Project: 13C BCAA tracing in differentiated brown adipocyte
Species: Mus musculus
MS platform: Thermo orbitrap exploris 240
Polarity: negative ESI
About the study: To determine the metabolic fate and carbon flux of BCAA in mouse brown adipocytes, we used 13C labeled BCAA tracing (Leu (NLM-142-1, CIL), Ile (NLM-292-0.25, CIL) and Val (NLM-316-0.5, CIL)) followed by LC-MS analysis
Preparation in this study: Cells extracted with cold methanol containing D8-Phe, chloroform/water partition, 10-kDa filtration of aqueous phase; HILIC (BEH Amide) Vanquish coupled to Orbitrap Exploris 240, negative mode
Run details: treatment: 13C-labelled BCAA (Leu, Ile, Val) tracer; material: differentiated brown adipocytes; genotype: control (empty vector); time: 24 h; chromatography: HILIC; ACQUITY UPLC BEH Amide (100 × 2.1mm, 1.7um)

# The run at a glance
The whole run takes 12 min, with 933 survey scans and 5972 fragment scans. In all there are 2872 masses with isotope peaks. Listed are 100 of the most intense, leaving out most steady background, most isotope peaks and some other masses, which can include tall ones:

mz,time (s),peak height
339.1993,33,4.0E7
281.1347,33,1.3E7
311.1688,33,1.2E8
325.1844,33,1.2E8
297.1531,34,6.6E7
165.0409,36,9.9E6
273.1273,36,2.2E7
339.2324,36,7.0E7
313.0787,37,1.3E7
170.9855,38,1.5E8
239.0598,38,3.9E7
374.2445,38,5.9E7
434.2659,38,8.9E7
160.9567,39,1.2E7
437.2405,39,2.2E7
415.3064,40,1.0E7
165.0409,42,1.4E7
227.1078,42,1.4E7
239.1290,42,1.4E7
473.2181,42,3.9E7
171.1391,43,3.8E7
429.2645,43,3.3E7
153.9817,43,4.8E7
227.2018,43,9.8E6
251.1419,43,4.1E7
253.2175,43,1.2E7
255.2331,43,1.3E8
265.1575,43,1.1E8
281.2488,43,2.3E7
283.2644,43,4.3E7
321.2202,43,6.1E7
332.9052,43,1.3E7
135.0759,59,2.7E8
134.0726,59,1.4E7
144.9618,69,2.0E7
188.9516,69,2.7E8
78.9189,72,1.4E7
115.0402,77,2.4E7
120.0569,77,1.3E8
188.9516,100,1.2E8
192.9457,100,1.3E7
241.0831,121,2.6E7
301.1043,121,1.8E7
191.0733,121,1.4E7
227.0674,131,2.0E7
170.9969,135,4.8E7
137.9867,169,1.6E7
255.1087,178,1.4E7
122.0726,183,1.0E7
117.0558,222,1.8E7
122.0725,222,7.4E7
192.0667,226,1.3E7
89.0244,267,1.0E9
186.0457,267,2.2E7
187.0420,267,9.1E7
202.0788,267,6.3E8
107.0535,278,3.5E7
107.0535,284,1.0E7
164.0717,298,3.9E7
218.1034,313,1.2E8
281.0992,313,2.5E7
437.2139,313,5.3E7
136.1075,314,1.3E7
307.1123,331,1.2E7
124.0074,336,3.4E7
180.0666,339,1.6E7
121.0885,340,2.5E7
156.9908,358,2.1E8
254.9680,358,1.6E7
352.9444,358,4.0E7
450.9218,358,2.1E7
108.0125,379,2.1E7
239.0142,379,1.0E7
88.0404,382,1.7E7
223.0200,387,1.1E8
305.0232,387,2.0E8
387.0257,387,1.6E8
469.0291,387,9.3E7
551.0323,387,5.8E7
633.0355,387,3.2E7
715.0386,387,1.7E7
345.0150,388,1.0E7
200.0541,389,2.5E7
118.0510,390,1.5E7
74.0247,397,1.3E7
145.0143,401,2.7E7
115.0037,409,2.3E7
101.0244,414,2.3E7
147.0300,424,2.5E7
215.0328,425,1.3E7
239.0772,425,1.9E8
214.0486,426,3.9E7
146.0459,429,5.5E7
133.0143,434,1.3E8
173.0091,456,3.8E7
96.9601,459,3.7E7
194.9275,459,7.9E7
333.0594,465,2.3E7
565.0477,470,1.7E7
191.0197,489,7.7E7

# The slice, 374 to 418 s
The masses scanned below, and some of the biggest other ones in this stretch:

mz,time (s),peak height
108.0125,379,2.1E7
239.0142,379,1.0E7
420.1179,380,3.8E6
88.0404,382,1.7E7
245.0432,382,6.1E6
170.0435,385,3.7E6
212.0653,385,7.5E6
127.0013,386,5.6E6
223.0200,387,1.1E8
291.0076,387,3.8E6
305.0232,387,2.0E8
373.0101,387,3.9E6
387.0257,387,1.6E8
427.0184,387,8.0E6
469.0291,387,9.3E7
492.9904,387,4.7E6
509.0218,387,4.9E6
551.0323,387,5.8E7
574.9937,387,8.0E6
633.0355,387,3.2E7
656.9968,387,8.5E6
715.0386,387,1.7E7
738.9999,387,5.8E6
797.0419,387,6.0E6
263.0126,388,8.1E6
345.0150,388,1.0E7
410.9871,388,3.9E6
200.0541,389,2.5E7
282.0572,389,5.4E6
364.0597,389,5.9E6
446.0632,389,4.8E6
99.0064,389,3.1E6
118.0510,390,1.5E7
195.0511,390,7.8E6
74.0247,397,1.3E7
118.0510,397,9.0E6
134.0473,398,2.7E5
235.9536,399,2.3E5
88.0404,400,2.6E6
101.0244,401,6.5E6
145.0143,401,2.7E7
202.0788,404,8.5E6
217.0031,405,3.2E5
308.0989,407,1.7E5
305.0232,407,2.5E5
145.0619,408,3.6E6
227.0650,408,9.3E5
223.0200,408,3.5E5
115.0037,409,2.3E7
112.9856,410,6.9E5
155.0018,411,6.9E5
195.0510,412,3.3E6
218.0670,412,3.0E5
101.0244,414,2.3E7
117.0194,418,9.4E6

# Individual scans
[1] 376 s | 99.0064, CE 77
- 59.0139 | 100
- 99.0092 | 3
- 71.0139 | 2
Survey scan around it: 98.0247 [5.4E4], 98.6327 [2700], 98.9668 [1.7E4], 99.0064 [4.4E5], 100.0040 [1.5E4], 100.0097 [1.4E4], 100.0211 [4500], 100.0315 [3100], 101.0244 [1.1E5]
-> C4H3O3-; most likely C4H4O3 as [M-H]-. No structure assigned.

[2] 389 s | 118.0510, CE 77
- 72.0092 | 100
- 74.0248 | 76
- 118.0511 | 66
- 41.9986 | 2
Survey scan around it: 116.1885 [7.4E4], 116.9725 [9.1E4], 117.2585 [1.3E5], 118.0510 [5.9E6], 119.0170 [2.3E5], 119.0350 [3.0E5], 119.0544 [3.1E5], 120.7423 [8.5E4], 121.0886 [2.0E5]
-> The ion is C4H8NO3-. Class: Carboxylic acids and derivatives.

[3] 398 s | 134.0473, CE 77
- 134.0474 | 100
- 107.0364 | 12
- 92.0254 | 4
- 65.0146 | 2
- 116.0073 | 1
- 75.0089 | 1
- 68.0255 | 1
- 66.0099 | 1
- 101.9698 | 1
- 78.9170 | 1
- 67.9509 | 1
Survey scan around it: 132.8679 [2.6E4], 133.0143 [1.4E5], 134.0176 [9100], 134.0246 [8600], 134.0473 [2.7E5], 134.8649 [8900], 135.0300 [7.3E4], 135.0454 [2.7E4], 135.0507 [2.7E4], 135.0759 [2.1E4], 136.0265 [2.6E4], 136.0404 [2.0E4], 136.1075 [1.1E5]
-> The ion is C5H4N5-.

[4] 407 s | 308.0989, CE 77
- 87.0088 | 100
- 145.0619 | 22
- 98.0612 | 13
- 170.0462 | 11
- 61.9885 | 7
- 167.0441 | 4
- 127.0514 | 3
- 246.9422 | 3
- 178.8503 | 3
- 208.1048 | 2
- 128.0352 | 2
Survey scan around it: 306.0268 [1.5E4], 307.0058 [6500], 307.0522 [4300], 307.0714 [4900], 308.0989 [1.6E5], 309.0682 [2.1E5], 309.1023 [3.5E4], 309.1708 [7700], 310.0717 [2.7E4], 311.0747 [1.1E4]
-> The ion is C11H18NO9-.

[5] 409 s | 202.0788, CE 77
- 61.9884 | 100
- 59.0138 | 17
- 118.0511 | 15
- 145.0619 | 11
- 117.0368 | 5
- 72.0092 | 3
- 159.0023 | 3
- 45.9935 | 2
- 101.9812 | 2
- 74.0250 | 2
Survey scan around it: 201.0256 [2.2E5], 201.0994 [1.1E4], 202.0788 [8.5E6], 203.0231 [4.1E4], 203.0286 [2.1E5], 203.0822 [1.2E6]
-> No annotation.

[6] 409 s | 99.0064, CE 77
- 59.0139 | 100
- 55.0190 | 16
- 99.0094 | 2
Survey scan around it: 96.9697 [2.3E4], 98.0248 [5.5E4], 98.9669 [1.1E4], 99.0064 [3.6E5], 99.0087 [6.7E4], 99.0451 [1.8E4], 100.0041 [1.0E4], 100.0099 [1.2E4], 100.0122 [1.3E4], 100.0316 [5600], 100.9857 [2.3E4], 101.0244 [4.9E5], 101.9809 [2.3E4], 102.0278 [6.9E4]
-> C4H3O3-; most likely C4H4O3 as [M-H]-. No structure assigned.

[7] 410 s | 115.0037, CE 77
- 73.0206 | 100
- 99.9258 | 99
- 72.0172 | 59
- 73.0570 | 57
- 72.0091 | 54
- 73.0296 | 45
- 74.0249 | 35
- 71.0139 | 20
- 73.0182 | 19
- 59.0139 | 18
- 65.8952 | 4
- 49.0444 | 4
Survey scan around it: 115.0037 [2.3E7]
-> Precursor loses CO2 to 71.0139. C4H3O4-; most likely C4H4O4 as [M-H]-. No structure assigned. Some main peaks are unassigned, so the spectrum may be mixed.

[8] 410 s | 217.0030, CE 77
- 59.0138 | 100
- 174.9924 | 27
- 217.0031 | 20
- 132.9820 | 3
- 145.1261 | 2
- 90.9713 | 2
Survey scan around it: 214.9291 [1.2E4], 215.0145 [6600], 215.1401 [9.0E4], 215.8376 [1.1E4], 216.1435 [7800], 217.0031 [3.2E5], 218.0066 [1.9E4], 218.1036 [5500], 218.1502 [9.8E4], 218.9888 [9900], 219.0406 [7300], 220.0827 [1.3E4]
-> Precursor loses C2H2O to 174.9924. Low-mass fragments fit 59.0138 C2H3O2-. Ranked ion formulas (unconfirmed): C4H11O6P2- 0.09.

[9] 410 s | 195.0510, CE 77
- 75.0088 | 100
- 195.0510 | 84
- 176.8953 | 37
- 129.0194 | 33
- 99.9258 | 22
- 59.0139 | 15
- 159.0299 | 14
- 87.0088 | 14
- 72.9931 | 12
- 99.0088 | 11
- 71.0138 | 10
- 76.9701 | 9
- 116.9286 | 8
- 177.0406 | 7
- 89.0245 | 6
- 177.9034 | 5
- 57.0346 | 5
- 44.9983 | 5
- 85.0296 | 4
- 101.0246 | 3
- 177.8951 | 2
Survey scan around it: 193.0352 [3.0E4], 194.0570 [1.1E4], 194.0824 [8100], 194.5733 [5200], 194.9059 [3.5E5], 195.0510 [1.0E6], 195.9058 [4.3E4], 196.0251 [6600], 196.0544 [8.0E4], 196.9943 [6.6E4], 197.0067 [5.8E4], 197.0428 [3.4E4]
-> Precursor loses 2 H2O to 159.0299. Likely Gluconic acid, O=C(O)C(O)C(O)C(O)C(O)CO or a close isomer (C6H12O7, [M-H]-).

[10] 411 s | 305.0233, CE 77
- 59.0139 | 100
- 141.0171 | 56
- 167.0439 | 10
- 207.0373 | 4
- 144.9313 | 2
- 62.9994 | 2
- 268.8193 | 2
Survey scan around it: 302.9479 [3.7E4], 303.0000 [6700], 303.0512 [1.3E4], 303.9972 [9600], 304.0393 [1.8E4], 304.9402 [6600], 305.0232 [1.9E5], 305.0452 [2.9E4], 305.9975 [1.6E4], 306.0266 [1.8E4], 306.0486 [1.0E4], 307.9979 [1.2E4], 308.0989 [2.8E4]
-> Probably not a sample metabolite as such: salt cluster ion, C8H12O8Na3-. This scan alone may not settle the call.

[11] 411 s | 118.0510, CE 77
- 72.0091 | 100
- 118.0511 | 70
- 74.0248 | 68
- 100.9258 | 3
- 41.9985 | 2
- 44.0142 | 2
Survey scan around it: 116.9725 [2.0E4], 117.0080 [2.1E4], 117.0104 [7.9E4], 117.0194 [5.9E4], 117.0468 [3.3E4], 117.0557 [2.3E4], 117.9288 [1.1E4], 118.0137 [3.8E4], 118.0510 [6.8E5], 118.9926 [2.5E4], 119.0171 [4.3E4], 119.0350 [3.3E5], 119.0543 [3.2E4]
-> The ion is C4H8NO3-.

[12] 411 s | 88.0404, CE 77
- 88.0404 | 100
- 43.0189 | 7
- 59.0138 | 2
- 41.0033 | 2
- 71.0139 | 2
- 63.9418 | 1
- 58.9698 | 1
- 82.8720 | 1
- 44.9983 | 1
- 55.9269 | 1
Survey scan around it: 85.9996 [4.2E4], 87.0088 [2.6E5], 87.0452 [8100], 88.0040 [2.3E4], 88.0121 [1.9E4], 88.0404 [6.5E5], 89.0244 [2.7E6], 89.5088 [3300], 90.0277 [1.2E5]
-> The ion is C3H6NO2-. Possibly formed in the source.

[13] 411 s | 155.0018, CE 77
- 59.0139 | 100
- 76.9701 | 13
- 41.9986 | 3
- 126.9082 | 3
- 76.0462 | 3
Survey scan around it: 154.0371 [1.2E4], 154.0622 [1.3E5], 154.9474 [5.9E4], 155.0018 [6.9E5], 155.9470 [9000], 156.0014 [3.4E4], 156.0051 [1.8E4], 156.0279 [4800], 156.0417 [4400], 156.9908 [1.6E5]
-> Low-mass fragments fit 59.0139 C2H3O2-. Ranked ion formulas (unconfirmed): C3H7O5S- 0.80. If right, neutral C3H8O5S, [M-H]-.

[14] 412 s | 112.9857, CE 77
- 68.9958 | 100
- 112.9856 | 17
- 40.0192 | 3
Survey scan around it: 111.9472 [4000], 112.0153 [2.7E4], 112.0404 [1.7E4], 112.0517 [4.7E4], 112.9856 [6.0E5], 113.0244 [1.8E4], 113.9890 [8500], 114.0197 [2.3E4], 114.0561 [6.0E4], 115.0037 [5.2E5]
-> Precursor loses CO2 to 68.9958. [M-H]- of C2HF3O2, probably Trifluoroacetic acid, O=C(O)C(F)(F)F.
Structure candidates for C2HF3O2 [M-H]-, most likely first:
- Trifluoroacetic acid, O=C(O)C(F)(F)F, p=0.82
- other, p=0.18

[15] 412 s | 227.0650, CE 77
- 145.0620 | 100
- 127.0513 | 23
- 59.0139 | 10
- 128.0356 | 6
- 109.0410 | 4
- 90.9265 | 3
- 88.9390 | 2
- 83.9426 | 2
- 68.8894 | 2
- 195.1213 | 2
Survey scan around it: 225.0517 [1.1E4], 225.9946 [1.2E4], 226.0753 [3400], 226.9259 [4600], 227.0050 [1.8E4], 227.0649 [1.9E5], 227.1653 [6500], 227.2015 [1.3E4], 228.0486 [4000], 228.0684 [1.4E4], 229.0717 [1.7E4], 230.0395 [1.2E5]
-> Low-mass fragments fit 145.0620 C5H9N2O3-, 128.0356 C5H6NO3-, 127.0513 C5H7N2O2-, 59.0139 C2H3O2-.

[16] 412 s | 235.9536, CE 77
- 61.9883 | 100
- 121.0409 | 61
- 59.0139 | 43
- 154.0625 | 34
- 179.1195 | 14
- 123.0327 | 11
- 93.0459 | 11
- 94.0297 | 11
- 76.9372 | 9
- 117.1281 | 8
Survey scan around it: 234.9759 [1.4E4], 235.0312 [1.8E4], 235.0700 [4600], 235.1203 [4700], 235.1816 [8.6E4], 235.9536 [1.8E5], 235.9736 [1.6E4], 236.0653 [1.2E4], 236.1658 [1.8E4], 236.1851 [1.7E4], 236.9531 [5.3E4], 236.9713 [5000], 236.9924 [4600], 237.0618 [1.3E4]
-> Not annotated.

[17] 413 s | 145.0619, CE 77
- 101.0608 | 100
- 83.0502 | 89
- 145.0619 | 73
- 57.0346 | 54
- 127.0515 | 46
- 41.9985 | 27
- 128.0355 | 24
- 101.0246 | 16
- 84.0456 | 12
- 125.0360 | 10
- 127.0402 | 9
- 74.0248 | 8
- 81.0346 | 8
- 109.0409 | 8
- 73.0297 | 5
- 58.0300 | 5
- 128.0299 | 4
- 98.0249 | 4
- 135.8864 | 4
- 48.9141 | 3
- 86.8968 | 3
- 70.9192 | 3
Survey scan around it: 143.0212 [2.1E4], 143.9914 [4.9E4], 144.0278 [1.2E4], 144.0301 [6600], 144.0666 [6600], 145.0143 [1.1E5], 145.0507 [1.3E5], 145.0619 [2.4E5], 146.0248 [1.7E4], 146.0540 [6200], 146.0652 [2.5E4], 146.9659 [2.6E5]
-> Precursor loses H2O to 127.0515. [M-H]- of C5H10N2O3, probably Glutamine, NC(=O)CCC(N)C(=O)O. The spectrum may be mixed.

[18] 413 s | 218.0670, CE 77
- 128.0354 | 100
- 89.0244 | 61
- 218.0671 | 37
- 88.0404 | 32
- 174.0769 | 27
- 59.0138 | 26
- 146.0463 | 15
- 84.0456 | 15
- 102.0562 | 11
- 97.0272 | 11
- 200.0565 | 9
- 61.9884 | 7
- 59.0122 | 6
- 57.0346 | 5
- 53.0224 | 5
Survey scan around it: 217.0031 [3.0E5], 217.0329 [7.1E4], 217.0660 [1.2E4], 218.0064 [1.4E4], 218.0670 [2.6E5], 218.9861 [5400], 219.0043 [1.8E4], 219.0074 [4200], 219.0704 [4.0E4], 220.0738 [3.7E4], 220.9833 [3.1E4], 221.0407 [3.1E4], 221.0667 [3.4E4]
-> The ion is C8H12NO6-.

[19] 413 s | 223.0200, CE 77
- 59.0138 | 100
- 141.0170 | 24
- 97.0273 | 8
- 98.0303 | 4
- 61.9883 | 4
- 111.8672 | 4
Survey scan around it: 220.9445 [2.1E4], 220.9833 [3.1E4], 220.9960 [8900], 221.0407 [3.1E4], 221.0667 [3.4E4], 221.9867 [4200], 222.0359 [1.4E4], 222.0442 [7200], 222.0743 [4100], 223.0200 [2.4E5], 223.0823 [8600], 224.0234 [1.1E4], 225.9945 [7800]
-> Probably not a sample metabolite as such: salt cluster ion, C6H9O6Na2-.

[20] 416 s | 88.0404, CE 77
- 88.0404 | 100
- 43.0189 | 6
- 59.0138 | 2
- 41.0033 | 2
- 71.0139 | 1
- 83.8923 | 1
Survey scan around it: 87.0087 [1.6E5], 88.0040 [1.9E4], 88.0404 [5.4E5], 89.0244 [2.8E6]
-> The ion is C3H6NO2-. Possibly formed in the source.

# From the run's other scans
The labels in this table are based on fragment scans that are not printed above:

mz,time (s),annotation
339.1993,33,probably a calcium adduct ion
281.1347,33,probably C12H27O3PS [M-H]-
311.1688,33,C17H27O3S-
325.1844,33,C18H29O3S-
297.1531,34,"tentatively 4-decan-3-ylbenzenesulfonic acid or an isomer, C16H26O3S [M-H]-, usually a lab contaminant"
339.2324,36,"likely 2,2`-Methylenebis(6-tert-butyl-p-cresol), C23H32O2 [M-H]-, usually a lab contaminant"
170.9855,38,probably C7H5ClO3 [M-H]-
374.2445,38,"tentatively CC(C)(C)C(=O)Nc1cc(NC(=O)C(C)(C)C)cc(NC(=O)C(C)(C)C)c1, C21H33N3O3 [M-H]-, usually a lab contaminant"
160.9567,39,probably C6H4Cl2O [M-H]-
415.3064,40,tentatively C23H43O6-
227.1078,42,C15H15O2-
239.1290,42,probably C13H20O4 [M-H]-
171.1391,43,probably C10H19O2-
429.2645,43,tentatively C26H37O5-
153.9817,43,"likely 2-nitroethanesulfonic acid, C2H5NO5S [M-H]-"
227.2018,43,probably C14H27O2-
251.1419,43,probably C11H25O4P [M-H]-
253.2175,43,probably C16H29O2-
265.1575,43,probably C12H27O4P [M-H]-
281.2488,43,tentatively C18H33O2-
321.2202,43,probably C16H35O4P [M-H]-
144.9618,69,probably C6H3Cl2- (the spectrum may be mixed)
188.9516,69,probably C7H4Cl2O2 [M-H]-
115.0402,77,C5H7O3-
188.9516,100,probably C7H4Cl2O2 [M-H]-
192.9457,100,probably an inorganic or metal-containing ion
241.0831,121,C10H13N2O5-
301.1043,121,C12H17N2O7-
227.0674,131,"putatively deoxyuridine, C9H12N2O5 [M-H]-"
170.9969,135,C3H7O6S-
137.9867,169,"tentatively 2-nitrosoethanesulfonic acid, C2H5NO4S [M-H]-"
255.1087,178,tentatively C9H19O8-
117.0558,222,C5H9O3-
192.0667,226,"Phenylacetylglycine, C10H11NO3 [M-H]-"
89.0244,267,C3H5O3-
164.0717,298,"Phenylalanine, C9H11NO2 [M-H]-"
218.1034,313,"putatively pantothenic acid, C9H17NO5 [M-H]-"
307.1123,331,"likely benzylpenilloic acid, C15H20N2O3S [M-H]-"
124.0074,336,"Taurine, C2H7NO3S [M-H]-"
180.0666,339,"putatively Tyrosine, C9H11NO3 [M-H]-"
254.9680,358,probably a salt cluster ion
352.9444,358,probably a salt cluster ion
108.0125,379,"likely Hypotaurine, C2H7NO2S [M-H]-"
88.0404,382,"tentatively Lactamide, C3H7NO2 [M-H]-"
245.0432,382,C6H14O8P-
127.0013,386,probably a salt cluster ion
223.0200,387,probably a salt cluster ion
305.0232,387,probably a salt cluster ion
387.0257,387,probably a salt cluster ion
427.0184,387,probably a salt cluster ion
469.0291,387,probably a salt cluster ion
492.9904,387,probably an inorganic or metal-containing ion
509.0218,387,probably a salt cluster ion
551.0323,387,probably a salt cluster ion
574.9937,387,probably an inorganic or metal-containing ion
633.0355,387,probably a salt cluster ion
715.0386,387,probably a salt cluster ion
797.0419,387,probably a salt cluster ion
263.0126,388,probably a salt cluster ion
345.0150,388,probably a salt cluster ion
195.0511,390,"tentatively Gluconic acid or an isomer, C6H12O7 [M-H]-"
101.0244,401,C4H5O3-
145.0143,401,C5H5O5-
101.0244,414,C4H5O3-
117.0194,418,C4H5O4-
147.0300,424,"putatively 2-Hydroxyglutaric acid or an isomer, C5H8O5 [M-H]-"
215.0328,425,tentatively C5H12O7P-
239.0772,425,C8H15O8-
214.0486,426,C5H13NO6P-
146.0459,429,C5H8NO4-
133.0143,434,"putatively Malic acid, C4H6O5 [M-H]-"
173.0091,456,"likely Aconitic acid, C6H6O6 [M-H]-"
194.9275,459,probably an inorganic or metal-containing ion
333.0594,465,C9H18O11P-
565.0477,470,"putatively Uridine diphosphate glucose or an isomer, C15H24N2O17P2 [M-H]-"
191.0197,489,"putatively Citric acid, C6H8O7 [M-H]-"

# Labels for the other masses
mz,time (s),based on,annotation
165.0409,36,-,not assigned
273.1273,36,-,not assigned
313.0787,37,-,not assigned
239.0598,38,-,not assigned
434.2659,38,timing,"probably [M+CH3COO]- of the molecule that gives 374.2445 (C21H33N3O3), usually a lab contaminant"
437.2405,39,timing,"probably [M+NO3]- of the molecule that gives 374.2445 (C21H33N3O3), usually a lab contaminant"
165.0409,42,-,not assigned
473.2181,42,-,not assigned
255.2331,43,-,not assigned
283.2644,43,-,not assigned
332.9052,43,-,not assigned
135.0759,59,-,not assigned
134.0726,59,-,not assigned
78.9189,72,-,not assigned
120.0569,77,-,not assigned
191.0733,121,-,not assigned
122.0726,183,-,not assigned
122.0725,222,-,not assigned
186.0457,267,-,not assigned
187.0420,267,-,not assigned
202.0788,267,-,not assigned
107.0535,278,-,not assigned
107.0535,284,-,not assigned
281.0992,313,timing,probably [M+NO3]- of the molecule that gives 218.1034 (putatively pantothenic acid)
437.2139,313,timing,probably [2M-H]- of the molecule that gives 218.1034 (putatively pantothenic acid)
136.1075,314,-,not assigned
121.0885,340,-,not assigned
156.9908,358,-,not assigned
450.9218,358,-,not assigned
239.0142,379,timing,probably [2M+Na-2H]- of the molecule that gives 108.0125 (likely Hypotaurine)
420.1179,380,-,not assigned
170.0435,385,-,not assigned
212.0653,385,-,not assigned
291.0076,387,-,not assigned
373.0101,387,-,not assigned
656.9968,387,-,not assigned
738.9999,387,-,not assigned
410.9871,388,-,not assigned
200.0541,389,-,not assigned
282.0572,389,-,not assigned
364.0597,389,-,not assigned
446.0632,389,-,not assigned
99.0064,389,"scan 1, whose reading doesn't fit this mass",not assigned
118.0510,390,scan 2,C4H8NO3-
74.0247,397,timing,probably an in-source fragment of the molecule that gives 118.0510 (C4H8NO3-)
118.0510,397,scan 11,C4H8NO3-
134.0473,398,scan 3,C5H4N5-
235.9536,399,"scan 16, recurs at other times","not assigned (perhaps background, or a peak's tail)"
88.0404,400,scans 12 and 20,C3H6NO2-
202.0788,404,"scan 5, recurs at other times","not assigned (perhaps background, or a peak's tail)"
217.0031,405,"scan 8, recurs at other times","not assigned (perhaps background, or a peak's tail)"
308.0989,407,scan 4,C11H18NO9-
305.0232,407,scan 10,probably a salt cluster ion
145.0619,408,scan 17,"likely Glutamine, C5H10N2O3 [M-H]- (the spectrum may be mixed)"
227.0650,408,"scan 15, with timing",probably [M-H+CH3COONa]- of the molecule that gives 145.0619 (likely Glutamine)
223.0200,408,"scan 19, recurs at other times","probably a salt cluster ion (perhaps background, or a peak's tail)"
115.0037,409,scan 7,probably C4H4O4 [M-H]- (the spectrum may be mixed)
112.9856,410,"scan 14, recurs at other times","likely Trifluoroacetic acid, C2HF3O2 [M-H]-, usually a lab contaminant (perhaps background, or a peak's tail)"
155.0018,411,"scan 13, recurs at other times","not assigned (perhaps background, or a peak's tail)"
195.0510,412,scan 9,"likely Gluconic acid or an isomer, C6H12O7 [M-H]-"
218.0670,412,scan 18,C8H12NO6-
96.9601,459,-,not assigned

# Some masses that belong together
- At 38 s, 3 masses probably come from one molecule, tentatively CC(C)(C)C(=O)Nc1cc(NC(=O)C(C)(C)C)cc(NC(=O)C(C)(C)C)c1 (C21H33N3O3), usually a lab contaminant: 374.2445 [M-H]-, 434.2659 [M+CH3COO]- and 437.2405 [M+NO3]-.
- At 313 s, 3 masses probably come from one molecule, putatively pantothenic acid (C9H17NO5): 218.1034 [M-H]-, 281.0992 [M+NO3]- and 437.2139 [2M-H]-.
- At 379 s, 2 masses probably come from one molecule, likely Hypotaurine (C2H7NO2S): 108.0125 [M-H]- and 239.0142 [2M+Na-2H]-.
- At 408 s, 2 masses probably come from one molecule, likely Glutamine (C5H10N2O3): 145.0619 [M-H]- and 227.0650 [M-H+CH3COONa]-.